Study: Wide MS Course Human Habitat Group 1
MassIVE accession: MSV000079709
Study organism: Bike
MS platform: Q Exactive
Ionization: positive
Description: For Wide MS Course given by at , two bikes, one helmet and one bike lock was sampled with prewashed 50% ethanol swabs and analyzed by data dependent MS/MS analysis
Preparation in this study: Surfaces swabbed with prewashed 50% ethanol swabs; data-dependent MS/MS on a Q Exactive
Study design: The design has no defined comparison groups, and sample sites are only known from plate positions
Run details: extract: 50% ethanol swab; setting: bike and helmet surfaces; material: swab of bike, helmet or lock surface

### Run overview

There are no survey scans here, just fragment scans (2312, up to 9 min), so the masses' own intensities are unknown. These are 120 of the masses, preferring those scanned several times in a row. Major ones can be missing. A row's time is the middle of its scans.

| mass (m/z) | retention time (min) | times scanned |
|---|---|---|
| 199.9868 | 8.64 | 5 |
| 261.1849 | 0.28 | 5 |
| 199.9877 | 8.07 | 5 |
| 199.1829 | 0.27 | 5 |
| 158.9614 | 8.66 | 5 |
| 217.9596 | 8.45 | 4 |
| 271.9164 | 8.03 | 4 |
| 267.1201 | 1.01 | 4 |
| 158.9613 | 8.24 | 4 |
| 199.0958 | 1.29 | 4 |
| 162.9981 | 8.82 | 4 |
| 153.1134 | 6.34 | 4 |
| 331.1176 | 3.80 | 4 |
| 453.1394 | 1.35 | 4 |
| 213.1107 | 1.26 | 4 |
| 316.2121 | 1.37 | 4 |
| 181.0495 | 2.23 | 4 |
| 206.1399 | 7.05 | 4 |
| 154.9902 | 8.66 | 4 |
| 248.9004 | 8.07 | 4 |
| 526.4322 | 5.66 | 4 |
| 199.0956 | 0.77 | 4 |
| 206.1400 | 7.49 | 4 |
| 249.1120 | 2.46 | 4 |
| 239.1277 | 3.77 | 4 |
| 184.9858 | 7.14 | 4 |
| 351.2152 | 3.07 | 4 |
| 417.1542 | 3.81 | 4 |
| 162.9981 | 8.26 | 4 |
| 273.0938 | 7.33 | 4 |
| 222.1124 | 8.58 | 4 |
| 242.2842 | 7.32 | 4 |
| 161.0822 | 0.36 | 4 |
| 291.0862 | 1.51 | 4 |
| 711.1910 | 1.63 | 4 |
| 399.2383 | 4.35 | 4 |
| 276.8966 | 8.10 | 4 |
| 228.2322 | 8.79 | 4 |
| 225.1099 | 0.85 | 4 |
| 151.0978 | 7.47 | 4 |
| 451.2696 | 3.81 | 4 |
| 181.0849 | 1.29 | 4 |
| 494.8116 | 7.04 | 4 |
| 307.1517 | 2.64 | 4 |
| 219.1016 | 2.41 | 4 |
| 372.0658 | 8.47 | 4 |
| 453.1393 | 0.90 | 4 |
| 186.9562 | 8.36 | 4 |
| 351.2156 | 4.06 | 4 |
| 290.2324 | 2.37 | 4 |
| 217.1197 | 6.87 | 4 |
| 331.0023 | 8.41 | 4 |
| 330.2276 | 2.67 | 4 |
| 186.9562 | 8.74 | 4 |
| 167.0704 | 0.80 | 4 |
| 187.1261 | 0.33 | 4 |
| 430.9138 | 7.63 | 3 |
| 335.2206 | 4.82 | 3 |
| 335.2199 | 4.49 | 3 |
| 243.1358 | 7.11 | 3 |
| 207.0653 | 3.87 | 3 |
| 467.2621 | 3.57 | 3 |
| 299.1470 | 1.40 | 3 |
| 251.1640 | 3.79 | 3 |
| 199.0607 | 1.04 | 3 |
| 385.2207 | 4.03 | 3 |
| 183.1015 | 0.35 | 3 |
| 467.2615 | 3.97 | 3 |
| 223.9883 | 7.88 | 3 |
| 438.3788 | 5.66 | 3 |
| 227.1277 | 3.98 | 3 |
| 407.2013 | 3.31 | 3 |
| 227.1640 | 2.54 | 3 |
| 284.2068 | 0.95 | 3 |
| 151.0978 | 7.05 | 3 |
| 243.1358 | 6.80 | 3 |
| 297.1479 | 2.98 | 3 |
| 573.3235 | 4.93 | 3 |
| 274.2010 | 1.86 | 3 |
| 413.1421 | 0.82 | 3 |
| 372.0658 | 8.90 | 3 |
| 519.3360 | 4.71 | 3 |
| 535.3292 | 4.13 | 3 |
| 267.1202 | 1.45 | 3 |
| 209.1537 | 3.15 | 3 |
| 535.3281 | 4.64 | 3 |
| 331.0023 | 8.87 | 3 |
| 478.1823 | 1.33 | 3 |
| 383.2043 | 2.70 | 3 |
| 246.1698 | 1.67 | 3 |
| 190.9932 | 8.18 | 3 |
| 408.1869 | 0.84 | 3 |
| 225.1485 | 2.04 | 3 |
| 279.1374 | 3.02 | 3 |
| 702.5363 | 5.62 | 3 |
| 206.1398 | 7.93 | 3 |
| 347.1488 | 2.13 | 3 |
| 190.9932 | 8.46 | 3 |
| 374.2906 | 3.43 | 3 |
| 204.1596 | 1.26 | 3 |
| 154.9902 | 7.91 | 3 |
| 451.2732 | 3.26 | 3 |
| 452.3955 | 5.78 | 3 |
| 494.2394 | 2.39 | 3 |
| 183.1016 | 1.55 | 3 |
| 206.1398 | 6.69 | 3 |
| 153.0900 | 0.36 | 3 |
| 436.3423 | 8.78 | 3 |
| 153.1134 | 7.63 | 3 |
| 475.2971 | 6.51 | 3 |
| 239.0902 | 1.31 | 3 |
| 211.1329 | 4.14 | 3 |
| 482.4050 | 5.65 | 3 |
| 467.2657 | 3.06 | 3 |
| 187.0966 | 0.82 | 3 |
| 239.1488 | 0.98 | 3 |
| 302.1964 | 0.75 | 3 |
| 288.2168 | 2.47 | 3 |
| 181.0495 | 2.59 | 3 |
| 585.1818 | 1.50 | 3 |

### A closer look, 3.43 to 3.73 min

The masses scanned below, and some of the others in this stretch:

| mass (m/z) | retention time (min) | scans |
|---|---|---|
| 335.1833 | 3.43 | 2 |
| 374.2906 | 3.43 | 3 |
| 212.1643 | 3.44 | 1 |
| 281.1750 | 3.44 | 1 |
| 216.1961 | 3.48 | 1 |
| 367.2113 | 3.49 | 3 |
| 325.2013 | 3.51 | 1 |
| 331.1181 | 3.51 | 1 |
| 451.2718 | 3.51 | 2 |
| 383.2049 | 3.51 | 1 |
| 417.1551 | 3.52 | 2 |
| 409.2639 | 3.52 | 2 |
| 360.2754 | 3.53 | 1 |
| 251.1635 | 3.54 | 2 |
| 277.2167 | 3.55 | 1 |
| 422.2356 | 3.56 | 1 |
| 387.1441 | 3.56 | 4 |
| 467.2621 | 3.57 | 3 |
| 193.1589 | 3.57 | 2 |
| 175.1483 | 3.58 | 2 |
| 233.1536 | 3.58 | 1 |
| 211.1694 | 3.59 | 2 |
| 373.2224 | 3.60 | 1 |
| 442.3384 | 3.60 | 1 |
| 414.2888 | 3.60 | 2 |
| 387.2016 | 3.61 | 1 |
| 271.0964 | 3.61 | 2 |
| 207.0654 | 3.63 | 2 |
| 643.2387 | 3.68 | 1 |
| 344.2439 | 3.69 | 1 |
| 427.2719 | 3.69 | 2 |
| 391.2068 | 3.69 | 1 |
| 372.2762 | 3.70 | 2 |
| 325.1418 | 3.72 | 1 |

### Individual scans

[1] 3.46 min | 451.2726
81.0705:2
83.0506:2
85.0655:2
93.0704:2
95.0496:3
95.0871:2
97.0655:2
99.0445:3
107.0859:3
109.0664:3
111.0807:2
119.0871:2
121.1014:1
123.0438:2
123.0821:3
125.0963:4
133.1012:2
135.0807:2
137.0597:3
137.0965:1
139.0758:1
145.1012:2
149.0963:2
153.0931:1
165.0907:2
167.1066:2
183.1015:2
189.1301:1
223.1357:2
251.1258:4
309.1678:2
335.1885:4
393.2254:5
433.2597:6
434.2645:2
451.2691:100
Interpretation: By mass alone: 149.0963 C10H13O+, 145.1012 C11H13+, 139.0758 C8H11O2+, 137.0965 C9H13O+, 133.1012 C10H13+, 123.0438 C7H7O2+, 111.0807 C7H11O+, 107.0859 C8H11+, 99.0445 C5H7O2+, 97.0655 C6H9O+, 95.0496 C6H7O+, 93.0704 C7H9+, 85.0655 C5H9O+, 81.0705 C6H9+. Formula: undetermined. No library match.

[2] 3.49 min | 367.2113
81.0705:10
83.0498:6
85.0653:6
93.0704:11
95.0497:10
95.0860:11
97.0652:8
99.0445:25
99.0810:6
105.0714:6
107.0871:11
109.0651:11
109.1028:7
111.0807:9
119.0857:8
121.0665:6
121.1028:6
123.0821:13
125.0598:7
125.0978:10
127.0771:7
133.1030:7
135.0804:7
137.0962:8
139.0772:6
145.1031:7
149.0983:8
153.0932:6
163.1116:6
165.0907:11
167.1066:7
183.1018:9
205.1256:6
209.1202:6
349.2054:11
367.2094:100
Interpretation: By mass alone: 163.1116 C11H15O+, 137.0962 C9H13O+, 125.0598 C7H9O2+, 119.0857 C9H11+, 111.0807 C7H11O+, 109.0651 C7H9O+, 99.0810 C6H11O+, 99.0445 C5H7O2+, 97.0652 C6H9O+, 95.0860 C7H11+, 95.0497 C6H7O+, 93.0704 C7H9+, 85.0653 C5H9O+, 83.0498 C5H7O+, 81.0705 C6H9+. Formula: undetermined. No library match.

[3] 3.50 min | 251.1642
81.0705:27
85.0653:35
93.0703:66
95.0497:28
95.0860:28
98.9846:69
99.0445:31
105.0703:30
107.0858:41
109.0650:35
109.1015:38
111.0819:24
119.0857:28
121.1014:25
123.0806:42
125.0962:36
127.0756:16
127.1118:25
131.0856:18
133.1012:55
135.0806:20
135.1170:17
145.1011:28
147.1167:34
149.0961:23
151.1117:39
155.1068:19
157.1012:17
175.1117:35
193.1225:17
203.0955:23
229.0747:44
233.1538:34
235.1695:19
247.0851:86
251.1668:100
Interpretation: Losses from the precursor: H2O to 233.1538. By mass alone: 155.1068 C9H15O2+, 151.1117 C10H15O+, 149.0961 C10H13O+, 147.1167 C11H15+, 145.1011 C11H13+, 135.1170 C10H15+, 133.1012 C10H13+, 131.0856 C10H11+, 127.1118 C8H15O+, 127.0756 C7H11O2+, 119.0857 C9H11+, 109.1015 C8H13+, 109.0650 C7H9O+, 107.0858 C8H11+, 105.0703 C8H9+, 99.0445 C5H7O2+, 95.0860 C7H11+, 95.0497 C6H7O+, 93.0703 C7H9+, 85.0653 C5H9O+, 81.0705 C6H9+. Formula: undetermined. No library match.

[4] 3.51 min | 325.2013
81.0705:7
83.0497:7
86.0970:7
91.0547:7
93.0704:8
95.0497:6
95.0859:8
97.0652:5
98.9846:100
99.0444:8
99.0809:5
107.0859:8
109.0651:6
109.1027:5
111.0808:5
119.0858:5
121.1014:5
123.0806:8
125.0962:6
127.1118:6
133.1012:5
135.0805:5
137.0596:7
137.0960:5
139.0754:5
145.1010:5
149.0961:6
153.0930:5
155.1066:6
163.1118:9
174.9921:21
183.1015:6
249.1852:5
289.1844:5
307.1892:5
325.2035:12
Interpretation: Tentative composition C18H29O5+. This scan alone may not settle the call. Much of the strong signal is not assigned to this ion.

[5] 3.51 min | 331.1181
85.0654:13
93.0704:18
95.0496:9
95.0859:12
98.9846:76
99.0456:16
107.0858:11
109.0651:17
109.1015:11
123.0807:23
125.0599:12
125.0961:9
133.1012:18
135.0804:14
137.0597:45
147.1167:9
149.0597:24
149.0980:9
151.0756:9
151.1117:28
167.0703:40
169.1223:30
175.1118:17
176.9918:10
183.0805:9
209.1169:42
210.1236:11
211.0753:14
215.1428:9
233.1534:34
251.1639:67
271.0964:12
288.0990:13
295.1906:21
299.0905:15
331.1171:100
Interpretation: Ion formula C18H19O6+; adduct and structure open. This scan alone may not settle the call. Confidence 0.91.
Annotated peaks:
- 331.1171: C18H19O6+ precursor
- 299.0905: C17H15O5+
- 288.0990: C16H16O5+•
- 271.0964: C16H15O4+
- 215.1428: C15H19O+
- 211.0753: C14H11O2+
- 183.0805: C13H11O+
- 175.1118: C12H15O+
- 167.0703: C9H11O3+
- 151.1117: C10H15O+
- 151.0756: C9H11O2+
- 149.0597: C9H9O2+
- 147.1167: C11H15+
- 137.0597: C8H9O2+
- 133.1012: C10H13+
- 125.0599: C7H9O2+
- 109.1015: C8H13+
- 109.0651: C7H9O+
- 107.0858: C8H11+
- 95.0859: C7H11+
- 95.0496: C6H7O+
- 93.0704: C7H9+
- 85.0654: C5H9O+

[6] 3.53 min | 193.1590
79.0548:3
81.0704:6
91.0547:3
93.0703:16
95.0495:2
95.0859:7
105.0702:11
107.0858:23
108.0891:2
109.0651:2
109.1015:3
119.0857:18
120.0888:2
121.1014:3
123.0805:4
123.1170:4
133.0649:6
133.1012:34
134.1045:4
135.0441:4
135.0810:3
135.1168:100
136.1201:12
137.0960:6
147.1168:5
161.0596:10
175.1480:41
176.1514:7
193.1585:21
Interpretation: Likely formula C13H20O ([M+H]+, ion C13H21O+). Confidence 0.80.
Annotated peaks:
- 193.1585: C13H21O+ precursor
- 175.1480: C13H19+
- 147.1168: C11H15+
- 137.0960: C9H13O+
- 135.1168: C10H15+
- 133.1012: C10H13+
- 123.1170: C9H15+
- 119.0857: C9H11+
- 107.0858: C8H11+
- 105.0702: C8H9+
- 95.0859: C7H11+
- 93.0703: C7H9+
- 81.0704: C6H9+
Chance of each structure for C13H20O [M+H]+:
- Ionone, CC(=O)C=CC1C(C)=CCCC1(C)C (0.05)
- 1-(3-methyl-6-prop-1-en-2-ylcyclohex-2-en-1-yl)propan-2-one, C=C(C)C1CCC(C)=CC1CC(C)=O (0.05)
- pseudoionone, CC(=O)C=CC=C(C)CCC=C(C)C (0.04)
- other (0.86)

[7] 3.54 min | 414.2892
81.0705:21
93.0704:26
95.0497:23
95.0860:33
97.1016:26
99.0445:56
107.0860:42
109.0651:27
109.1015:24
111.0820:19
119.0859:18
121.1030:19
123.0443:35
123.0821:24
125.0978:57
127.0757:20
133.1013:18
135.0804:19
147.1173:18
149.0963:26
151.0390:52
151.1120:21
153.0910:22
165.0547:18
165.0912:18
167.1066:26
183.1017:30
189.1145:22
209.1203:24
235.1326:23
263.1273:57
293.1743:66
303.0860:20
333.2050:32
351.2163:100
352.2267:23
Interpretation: By mass alone: 151.1120 C10H15O+, 149.0963 C10H13O+, 147.1173 C11H15+, 133.1013 C10H13+, 127.0757 C7H11O2+, 123.0443 C7H7O2+, 119.0859 C9H11+, 109.1015 C8H13+, 109.0651 C7H9O+, 107.0860 C8H11+, 99.0445 C5H7O2+, 97.1016 C7H13+, 95.0860 C7H11+, 95.0497 C6H7O+, 93.0704 C7H9+, 81.0705 C6H9+. Formula: undetermined. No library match.

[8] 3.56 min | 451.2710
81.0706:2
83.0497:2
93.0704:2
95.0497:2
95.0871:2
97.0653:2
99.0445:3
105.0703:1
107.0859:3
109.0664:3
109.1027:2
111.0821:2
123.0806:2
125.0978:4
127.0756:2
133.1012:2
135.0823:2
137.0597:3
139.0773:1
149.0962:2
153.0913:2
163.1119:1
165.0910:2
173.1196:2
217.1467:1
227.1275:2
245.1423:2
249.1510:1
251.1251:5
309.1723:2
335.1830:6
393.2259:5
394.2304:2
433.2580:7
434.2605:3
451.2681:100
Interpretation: By mass alone: 163.1119 C11H15O+, 153.0913 C9H13O2+, 149.0962 C10H13O+, 133.1012 C10H13+, 127.0756 C7H11O2+, 107.0859 C8H11+, 105.0703 C8H9+, 99.0445 C5H7O2+, 97.0653 C6H9O+, 95.0497 C6H7O+, 93.0704 C7H9+, 83.0497 C5H7O+, 81.0706 C6H9+. Formula: undetermined. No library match.

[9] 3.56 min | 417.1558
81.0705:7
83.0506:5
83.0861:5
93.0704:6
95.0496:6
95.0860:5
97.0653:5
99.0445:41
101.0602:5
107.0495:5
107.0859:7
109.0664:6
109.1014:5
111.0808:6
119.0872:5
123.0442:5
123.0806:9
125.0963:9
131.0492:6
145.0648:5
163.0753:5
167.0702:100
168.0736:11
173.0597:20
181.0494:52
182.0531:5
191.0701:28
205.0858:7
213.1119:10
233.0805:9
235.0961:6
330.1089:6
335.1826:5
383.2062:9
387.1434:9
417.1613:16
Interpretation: Likely formula C22H24O8 ([M+H]+, ion C22H25O8+). Confidence 0.80.
Annotated peaks:
- 387.1434: C21H23O7+
- 235.0961: C13H15O4+
- 233.0805: C13H13O4+
- 213.1119: C11H17O4+
- 205.0858: C12H13O3+
- 191.0701: C11H11O3+
- 181.0494: C9H9O4+
- 173.0597: C11H9O2+
- 167.0702: C9H11O3+
- 163.0753: C10H11O2+
- 145.0648: C10H9O+
- 131.0492: C9H7O+
- 123.0442: C7H7O2+
- 111.0808: C7H11O+
- 109.1014: C8H13+
- 107.0859: C8H11+
- 107.0495: C7H7O+
- 101.0602: C5H9O2+
- 99.0445: C5H7O2+
- 97.0653: C6H9O+
- 95.0860: C7H11+
- 95.0496: C6H7O+
- 93.0704: C7H9+
- 83.0861: C6H11+
- 81.0705: C6H9+
Chance of each structure:
- COc1cc(C2OCC3C(c4cc(OC)c5c(c4)OCO5)OCC23)cc(OC)c1O as [M+H]+ (0.07)
- COc1cc(C2OCC3C(c4cc(OC)c(O)c(OC)c4)OCC23)cc(C=O)c1O as [M+H]+ (0.04)
- Ciwujiatone, COc1cc(C(=O)C2COC(c3cc(OC)c(O)c(OC)c3)C2CO)cc(OC)c1O as [M+H-H2O]+ (0.04)
- 1-Acetoxypinoresinol, COc1cc(C2OCC3(OC(C)=O)C(c4ccc(O)c(OC)c4)OCC23)ccc1O as [M+H]+ (0.04)
- other (0.81)

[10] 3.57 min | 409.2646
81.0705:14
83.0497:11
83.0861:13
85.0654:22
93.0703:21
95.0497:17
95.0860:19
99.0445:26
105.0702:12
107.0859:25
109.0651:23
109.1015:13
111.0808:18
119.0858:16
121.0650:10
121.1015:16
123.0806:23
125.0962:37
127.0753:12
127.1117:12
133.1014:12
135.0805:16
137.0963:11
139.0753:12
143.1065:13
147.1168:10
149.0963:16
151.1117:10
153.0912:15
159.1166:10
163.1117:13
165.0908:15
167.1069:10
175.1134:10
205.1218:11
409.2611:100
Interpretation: By mass alone: 163.1117 C11H15O+, 159.1166 C12H15+, 151.1117 C10H15O+, 149.0963 C10H13O+, 147.1168 C11H15+, 143.1065 C8H15O2+, 137.0963 C9H13O+, 133.1014 C10H13+, 127.1117 C8H15O+, 127.0753 C7H11O2+, 121.0650 C8H9O+, 119.0858 C9H11+, 111.0808 C7H11O+, 109.1015 C8H13+, 109.0651 C7H9O+, 107.0859 C8H11+, 105.0702 C8H9+, 99.0445 C5H7O2+, 95.0860 C7H11+, 95.0497 C6H7O+, 93.0703 C7H9+, 85.0654 C5H9O+, 83.0861 C6H11+, 83.0497 C5H7O+, 81.0705 C6H9+. Formula: undetermined. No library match.

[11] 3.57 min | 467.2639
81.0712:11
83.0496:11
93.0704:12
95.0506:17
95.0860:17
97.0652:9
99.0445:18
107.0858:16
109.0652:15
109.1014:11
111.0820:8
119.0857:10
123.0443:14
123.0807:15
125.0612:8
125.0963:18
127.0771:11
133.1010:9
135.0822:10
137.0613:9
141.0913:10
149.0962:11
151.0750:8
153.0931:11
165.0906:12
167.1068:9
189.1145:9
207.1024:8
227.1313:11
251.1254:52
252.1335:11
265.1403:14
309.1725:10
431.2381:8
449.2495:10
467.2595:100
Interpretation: By mass alone: 149.0962 C10H13O+, 141.0913 C8H13O2+, 133.1010 C10H13+, 123.0443 C7H7O2+, 119.0857 C9H11+, 109.1014 C8H13+, 109.0652 C7H9O+, 107.0858 C8H11+, 99.0445 C5H7O2+, 97.0652 C6H9O+, 95.0860 C7H11+, 93.0704 C7H9+, 83.0496 C5H7O+. Formula: undetermined. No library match.

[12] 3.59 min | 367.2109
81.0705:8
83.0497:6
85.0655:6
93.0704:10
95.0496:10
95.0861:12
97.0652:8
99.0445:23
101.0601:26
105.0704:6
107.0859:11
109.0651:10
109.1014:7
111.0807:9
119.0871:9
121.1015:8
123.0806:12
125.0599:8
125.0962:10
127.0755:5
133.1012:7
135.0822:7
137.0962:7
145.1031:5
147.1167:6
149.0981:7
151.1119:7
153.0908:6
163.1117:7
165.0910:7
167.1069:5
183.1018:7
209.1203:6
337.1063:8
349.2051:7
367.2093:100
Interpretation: Candidate ion formulas, none certain: C20H31O6+ 0.63. Assuming C20H31O6+: peaks explained: 183.1018 C10H15O3+, 167.1069 C10H15O2+, 165.0910 C10H13O2+, 163.1117 C11H15O+, 153.0908 C9H13O2+, 151.1119 C10H15O+, 147.1167 C11H15+, 137.0962 C9H13O+, 133.1012 C10H13+, 127.0755 C7H11O2+, 125.0599 C7H9O2+, 111.0807 C7H11O+, 109.1014 C8H13+, 109.0651 C7H9O+, 107.0859 C8H11+, 105.0704 C8H9+, 101.0601 C5H9O2+, 99.0445 C5H7O2+, 97.0652 C6H9O+, 95.0861 C7H11+, 95.0496 C6H7O+, 93.0704 C7H9+, 85.0655 C5H9O+, 83.0497 C5H7O+, 81.0705 C6H9+. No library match.

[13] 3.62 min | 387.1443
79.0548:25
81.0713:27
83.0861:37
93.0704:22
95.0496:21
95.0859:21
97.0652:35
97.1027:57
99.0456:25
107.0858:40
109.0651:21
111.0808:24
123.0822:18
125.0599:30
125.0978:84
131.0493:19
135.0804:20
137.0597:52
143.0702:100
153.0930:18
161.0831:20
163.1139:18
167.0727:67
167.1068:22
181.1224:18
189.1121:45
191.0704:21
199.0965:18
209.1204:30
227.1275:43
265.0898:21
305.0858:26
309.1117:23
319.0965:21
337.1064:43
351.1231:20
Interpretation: Losses from the precursor: 2 H2O to 351.1231. By mass alone: 143.0702 C7H11O3+, 125.0599 C7H9O2+, 111.0808 C7H11O+, 109.0651 C7H9O+, 107.0858 C8H11+, 97.0652 C6H9O+, 95.0859 C7H11+, 95.0496 C6H7O+, 93.0704 C7H9+, 83.0861 C6H11+, 79.0548 C6H7+. Formula: undetermined. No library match.

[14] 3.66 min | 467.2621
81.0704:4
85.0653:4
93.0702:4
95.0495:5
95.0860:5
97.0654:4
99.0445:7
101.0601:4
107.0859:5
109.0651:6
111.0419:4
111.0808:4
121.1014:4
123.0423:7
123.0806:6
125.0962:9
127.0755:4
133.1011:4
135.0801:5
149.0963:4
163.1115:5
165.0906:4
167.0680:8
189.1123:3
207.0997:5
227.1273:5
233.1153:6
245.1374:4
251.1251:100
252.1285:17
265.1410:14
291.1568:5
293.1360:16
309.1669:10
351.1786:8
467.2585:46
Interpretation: By mass alone: 109.0651 C7H9O+, 107.0859 C8H11+, 99.0445 C5H7O2+. Candidate ion formulas, none certain: C23H40NaO8+ 0.15. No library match.

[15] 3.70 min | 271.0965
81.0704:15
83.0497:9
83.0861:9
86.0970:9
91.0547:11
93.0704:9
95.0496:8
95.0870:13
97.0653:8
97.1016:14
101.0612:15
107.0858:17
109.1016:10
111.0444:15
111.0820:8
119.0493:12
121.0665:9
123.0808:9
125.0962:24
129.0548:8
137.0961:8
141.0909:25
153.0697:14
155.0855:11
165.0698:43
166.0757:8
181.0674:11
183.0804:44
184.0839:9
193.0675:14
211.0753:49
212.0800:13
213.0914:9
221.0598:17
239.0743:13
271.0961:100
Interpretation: Losses from the precursor: C2H4O2 to 211.0753. By mass alone: 155.0855 C12H11+, 111.0444 C6H7O2+, 107.0858 C8H11+, 97.1016 C7H13+, 97.0653 C6H9O+, 95.0496 C6H7O+, 93.0704 C7H9+, 91.0547 C7H7+, 86.0970 C5H12N+, 83.0861 C6H11+, 83.0497 C5H7O+, 81.0704 C6H9+. Often a marker: 91.0547 (benzyl or tropylium), 86.0970 (leucine or isoleucine immonium); isomers are possible. Formula: undetermined. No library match.

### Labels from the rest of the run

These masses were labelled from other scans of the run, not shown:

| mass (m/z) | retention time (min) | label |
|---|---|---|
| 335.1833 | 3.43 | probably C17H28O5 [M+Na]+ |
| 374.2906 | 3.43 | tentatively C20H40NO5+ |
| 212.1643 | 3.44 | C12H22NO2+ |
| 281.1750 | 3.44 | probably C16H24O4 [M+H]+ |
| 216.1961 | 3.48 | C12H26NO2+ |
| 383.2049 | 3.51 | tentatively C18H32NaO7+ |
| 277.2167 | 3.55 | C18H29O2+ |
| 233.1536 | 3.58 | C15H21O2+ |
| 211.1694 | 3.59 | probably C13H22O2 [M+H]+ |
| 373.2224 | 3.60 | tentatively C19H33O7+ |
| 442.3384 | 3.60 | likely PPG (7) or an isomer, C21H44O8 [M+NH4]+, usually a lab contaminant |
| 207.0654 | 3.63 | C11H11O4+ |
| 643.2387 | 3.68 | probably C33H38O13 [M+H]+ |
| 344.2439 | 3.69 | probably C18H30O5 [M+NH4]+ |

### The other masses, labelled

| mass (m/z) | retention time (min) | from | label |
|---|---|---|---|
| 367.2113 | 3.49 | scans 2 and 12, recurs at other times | unassigned (perhaps background, or a peak's tail) |
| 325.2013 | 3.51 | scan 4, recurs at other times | tentatively C18H29O5+ (the spectrum may be mixed) (perhaps background, or a peak's tail) |
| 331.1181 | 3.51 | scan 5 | probably C18H19O6+ |
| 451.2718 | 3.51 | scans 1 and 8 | unassigned |
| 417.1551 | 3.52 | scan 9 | probably C22H24O8 [M+H]+ |
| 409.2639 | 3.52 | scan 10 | unassigned |
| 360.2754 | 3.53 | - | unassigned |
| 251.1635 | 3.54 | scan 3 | unassigned |
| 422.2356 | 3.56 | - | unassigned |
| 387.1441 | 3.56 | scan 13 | unassigned |
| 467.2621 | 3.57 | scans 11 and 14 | unassigned |
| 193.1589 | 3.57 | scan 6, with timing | probably [M+H-H2O]+ of the molecule that gives 211.1694 (C13H22O2) |
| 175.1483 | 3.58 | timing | probably [M+H-2H2O]+ of the molecule that gives 211.1694 (C13H22O2) |
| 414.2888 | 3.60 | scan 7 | unassigned |
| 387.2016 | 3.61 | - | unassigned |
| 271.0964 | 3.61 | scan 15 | unassigned |
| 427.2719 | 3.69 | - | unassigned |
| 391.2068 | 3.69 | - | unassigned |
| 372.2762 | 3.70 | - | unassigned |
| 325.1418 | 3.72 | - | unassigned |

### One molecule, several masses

- At 3.59 min, 3 masses probably come from one molecule, C13H22O2: 211.1694 [M+H]+, 193.1589 [M+H-H2O]+ and 175.1483 [M+H-2H2O]+.